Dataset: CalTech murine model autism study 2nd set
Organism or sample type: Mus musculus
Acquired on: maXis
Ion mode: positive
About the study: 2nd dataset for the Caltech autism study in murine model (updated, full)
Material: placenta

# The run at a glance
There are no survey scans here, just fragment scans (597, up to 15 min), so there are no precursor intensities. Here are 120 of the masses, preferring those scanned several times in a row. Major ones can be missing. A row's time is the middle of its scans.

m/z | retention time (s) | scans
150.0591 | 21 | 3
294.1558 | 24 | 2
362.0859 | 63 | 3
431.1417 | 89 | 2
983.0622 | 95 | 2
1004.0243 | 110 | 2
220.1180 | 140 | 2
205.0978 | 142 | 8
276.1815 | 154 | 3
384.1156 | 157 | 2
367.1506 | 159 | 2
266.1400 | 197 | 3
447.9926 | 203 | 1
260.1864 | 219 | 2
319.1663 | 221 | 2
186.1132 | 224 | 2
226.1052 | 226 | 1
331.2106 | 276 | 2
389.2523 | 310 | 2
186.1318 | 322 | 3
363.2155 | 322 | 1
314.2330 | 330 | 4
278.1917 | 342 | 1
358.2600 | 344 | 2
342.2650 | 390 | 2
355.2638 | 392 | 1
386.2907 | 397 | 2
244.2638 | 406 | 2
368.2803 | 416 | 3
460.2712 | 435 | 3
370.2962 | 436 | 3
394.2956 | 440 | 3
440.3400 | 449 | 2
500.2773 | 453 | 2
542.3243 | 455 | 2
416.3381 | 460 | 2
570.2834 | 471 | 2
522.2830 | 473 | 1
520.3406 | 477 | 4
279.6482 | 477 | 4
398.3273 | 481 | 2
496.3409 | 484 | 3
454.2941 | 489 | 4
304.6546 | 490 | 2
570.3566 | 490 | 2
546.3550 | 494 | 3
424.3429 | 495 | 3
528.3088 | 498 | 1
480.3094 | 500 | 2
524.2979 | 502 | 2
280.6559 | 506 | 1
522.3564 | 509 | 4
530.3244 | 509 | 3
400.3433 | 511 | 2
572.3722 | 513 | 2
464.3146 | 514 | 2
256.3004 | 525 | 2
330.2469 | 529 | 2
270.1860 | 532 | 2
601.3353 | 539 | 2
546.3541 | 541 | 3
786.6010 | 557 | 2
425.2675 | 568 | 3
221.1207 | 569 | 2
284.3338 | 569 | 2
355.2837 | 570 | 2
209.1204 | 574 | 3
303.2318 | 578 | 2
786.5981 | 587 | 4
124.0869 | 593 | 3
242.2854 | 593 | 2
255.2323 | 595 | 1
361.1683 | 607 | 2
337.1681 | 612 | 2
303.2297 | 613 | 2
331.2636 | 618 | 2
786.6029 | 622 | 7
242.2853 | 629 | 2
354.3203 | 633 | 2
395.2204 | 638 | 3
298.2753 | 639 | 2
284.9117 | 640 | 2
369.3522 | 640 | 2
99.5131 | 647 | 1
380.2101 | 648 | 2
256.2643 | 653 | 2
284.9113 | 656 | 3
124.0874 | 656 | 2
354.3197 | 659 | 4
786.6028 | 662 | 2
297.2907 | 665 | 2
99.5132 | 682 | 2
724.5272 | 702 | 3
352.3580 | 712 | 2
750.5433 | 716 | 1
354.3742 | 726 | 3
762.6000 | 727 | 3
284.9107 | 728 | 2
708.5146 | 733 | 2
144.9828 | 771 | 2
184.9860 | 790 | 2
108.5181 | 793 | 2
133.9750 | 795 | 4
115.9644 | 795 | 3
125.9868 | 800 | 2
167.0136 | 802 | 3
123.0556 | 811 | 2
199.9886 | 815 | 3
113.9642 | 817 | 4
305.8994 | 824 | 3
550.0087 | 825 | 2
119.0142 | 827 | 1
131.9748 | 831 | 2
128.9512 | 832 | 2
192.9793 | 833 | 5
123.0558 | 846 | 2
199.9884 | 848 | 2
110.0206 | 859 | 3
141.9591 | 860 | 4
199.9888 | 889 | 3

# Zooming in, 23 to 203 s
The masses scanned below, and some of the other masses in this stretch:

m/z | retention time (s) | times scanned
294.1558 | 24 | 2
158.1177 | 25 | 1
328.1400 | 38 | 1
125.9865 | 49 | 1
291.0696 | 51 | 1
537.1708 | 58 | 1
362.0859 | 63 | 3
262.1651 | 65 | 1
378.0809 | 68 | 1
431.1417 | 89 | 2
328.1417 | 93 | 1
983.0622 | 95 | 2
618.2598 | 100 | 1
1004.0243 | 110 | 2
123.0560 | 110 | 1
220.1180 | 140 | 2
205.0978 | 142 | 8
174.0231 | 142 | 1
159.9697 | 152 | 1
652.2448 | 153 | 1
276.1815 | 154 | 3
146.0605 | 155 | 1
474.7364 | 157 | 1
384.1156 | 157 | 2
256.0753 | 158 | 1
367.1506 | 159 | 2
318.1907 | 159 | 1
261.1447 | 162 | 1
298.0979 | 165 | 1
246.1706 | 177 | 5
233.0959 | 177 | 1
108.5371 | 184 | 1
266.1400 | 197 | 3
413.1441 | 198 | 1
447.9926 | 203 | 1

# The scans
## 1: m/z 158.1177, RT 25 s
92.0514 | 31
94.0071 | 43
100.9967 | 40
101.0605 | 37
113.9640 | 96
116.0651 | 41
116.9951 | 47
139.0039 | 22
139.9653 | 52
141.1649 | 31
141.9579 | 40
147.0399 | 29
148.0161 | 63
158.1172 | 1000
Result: Ion formula probably C8H16NO2+.

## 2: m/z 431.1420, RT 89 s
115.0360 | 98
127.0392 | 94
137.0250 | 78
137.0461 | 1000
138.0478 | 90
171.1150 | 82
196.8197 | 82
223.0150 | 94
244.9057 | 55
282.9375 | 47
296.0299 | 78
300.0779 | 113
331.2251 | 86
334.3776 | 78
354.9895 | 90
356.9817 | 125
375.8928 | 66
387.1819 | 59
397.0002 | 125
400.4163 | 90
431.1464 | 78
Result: Low-mass fragments fit 137.0461 C5H5N4O+, 127.0392 C6H7O3+.

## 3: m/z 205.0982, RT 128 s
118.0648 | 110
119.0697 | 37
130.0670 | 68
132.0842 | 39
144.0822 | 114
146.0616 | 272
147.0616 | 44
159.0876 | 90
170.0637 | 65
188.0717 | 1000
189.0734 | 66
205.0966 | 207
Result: [M+H]+, C11H12N2O2, C(c1c[nH]c2ccccc12)C(N)C(=O)O, Tryptophan [level 2] Could also be O=C(O)CNCc1c[nH]c2ccccc12. (Organoheterocyclic compounds / Indoles and derivatives).
Fragment ions:
205.0966 = precursor
188.0717 = C11H10NO2+ loss of NH3
118.0648 = C8H8N+ loss of C3H5NO2

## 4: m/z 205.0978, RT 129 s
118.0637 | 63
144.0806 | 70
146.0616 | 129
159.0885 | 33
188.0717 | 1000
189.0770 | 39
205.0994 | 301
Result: Tryptophan, C11H12N2O2, [M+H]+, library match (level 2). SMILES NC(Cc1c[nH]c2ccccc12)C(=O)O The isomer O=C(O)CNCc1c[nH]c2ccccc12 fits about as well. Compound class: Indoles and derivatives.
Fragment ions:
205.0994 = precursor
188.0717 = C11H10NO2+ loss of NH3
144.0806 = C10H10N+ loss of CH3NO2

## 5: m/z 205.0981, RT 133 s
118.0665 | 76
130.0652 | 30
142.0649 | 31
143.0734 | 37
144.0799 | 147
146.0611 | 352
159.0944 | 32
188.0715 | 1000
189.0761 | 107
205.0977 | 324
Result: [M+H]+, C11H12N2O2, NC(Cc1c[nH]c2ccccc12)C(=O)O, Tryptophan [level 2] The spectrum does not separate it from O=C(O)CNCc1c[nH]c2ccccc12. Belongs to Organoheterocyclic compounds > Indoles and derivatives.
Fragment ions:
205.0977 = precursor
188.0715 = C11H10NO2+ loss of NH3
146.0611 = C9H8NO+ loss of C2H5NO
142.0649 = C10H8N+ loss of CH5NO2
130.0652 = C9H8N+ loss of C2H5NO2

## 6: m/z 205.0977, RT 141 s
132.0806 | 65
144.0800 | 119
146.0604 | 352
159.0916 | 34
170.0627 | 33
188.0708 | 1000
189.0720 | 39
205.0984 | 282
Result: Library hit: Tryptophan; C11H12N2O2; [M+H]+; NC(Cc1c[nH]c2ccccc12)C(=O)O. Ambiguous: O=C(O)CNCc1c[nH]c2ccccc12 fits too. Compound class: Organoheterocyclic compounds / Indoles and derivatives.
Fragment ions:
205.0984 = precursor
188.0708 = C11H10NO2+ loss of NH3
159.0916 = C10H11N2+ loss of CH2O2
146.0604 = C9H8NO+ loss of C2H5NO
132.0806 = C9H10N+ loss of C2H3NO2

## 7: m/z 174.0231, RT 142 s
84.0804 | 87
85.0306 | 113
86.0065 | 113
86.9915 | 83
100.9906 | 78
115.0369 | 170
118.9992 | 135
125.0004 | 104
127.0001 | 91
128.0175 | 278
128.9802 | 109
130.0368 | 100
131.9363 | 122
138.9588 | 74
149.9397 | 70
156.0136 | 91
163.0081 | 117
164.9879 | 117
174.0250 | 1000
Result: Neutral losses: H2O to 156.0136, CH2O2 to 128.0175.

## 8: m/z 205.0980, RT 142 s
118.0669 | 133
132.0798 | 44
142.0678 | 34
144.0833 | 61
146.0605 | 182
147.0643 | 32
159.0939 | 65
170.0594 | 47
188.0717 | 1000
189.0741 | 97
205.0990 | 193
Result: Tryptophan, C11H12N2O2, [M+H]+, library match (level 2). SMILES NC(Cc1c[nH]c2ccccc12)C(=O)O The isomer O=C(O)CNCc1c[nH]c2ccccc12 fits about as well. Class: Organoheterocyclic compounds > Indoles and derivatives.
Fragment ions:
205.0990 = precursor
188.0717 = C11H10NO2+ loss of NH3
170.0594 = C11H8NO+ loss of H2O + NH3
146.0605 = C9H8NO+ loss of C2H5NO

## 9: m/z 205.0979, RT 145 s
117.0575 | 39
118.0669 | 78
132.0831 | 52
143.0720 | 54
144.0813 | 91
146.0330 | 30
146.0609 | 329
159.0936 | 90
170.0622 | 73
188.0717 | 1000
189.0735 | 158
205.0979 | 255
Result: C11H12N2O2, seen as [M+H]+. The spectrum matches Tryptophan, NC(Cc1c[nH]c2ccccc12)C(=O)O (MSI level 2). Ambiguous: O=C(O)CNCc1c[nH]c2ccccc12 fits too. (Indoles and derivatives).
Fragment ions:
205.0979 = precursor
188.0717 = C11H10NO2+ loss of NH3
146.0609 = C9H8NO+ loss of C2H5NO
144.0813 = C10H10N+ loss of CH3NO2

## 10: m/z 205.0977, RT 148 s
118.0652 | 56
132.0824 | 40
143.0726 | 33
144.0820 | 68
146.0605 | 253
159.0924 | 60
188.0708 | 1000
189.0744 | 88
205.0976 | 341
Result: C11H12N2O2, seen as [M+H]+. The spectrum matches Tryptophan, NC(Cc1c[nH]c2ccccc12)C(=O)O (MSI level 2). Alternative with the same formula: O=C(O)CNCc1c[nH]c2ccccc12. Compound class: Organoheterocyclic compounds / Indoles and derivatives.
Fragment ions:
205.0976 = precursor
188.0708 = C11H10NO2+ loss of NH3
159.0924 = C10H11N2+ loss of CH2O2
146.0605 = C9H8NO+ loss of C2H5NO
144.0820 = C10H10N+ loss of CH3NO2
118.0652 = C8H8N+ loss of C3H5NO2

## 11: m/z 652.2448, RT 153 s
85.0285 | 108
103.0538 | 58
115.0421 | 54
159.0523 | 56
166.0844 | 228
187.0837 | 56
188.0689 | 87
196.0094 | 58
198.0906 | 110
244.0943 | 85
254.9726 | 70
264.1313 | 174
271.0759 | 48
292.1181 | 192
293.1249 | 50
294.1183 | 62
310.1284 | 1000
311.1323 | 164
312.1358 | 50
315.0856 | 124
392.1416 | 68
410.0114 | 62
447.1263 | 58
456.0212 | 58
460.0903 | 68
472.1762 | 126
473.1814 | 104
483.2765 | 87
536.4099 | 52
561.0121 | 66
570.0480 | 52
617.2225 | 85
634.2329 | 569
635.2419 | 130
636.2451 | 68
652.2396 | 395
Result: Ion formula probably C27H42NO17+. Confidence 0.75.
Fragment ions:
652.2396 = precursor
635.2419 = C27H41NO16+•
634.2329 = C27H40NO16+ loss of H2O
473.1814 = C25H29O9+
392.1416 = C12H26NO13+
315.0856 = C17H15O6+
310.1284 = C15H20NO6+
294.1183 = C11H20NO8+
293.1249 = C12H21O8+
292.1181 = C15H18NO5+
271.0759 = C19H11O2+
196.0094 = C4H6NO8+
103.0538 = C8H7+
85.0285 = C4H5O2+

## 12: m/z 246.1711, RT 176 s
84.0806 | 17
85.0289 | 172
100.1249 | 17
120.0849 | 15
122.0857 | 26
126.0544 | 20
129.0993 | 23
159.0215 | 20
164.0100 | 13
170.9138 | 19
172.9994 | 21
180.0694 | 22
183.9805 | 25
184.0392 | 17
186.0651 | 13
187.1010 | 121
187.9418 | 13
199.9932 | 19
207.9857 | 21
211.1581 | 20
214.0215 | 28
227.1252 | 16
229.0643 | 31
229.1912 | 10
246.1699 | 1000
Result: Ion formula probably C12H24NO4+.

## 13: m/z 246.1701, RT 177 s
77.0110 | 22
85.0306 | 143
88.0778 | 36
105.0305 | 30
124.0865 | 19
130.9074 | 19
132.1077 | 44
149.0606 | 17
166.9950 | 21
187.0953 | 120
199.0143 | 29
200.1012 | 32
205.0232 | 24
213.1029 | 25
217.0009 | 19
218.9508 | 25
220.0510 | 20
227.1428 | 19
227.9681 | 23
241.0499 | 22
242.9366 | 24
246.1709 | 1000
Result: Ion formula probably C12H24NO4+. This scan alone may not settle the call.

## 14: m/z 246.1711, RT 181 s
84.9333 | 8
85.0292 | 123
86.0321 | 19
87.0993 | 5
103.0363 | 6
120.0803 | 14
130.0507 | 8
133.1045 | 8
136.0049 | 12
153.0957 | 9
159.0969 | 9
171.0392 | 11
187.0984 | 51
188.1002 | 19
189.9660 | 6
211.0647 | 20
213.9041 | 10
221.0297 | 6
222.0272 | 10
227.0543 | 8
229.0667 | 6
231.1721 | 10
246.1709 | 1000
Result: Ion formula probably C12H24NO4+. Confidence 0.88.
Fragment ions:
246.1709 = precursor
130.0507 = C5H8NO3+
120.0803 = C8H10N+
85.0292 = C4H5O2+

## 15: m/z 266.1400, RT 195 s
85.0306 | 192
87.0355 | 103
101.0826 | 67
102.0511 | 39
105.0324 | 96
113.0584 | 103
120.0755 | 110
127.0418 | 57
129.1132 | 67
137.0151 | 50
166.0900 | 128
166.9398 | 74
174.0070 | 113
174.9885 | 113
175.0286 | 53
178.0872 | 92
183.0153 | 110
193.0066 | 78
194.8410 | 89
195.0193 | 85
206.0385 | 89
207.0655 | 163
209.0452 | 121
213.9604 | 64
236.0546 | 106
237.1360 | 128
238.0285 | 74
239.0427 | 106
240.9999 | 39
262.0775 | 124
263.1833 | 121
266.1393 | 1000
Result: Ion formula probably C14H20NO4+. This scan alone may not settle the call.

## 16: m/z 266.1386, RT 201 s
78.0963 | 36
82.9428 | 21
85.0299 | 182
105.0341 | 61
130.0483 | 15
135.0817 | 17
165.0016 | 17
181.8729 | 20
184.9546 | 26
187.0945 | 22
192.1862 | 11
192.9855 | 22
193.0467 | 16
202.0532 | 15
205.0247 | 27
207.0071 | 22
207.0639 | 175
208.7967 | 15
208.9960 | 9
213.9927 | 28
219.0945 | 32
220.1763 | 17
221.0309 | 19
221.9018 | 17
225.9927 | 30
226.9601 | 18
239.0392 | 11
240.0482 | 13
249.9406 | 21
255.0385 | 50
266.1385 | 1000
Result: Ion formula probably C14H20NO4+.

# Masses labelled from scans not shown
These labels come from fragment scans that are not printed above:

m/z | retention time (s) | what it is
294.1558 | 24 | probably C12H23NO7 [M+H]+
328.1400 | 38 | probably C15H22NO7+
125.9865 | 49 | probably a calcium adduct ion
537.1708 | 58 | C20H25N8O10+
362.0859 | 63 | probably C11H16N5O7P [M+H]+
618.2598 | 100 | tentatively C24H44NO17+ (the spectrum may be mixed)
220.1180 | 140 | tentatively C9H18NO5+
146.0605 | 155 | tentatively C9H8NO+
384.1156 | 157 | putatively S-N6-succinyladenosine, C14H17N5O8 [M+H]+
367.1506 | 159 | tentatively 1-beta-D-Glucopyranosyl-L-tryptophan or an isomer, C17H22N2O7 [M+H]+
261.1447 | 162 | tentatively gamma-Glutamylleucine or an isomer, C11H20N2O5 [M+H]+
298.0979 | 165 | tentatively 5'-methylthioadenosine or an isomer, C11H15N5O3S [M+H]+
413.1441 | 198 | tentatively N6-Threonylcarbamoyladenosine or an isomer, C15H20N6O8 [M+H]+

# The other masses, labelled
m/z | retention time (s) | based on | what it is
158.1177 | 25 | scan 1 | tentatively C8H16NO2+
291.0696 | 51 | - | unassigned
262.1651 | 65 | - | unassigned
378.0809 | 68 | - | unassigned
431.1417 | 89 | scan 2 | unassigned
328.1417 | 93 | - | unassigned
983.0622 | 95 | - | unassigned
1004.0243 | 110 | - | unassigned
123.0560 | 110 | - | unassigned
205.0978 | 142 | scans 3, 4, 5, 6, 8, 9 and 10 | putatively Tryptophan or an isomer, C11H12N2O2 [M+H]+
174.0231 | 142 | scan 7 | unassigned
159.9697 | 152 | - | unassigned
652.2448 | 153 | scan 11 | tentatively C27H42NO17+
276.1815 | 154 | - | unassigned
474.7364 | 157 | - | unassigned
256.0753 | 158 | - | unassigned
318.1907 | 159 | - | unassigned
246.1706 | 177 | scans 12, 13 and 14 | tentatively C12H24NO4+
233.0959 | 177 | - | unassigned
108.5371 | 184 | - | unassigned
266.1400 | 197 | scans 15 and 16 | tentatively C14H20NO4+
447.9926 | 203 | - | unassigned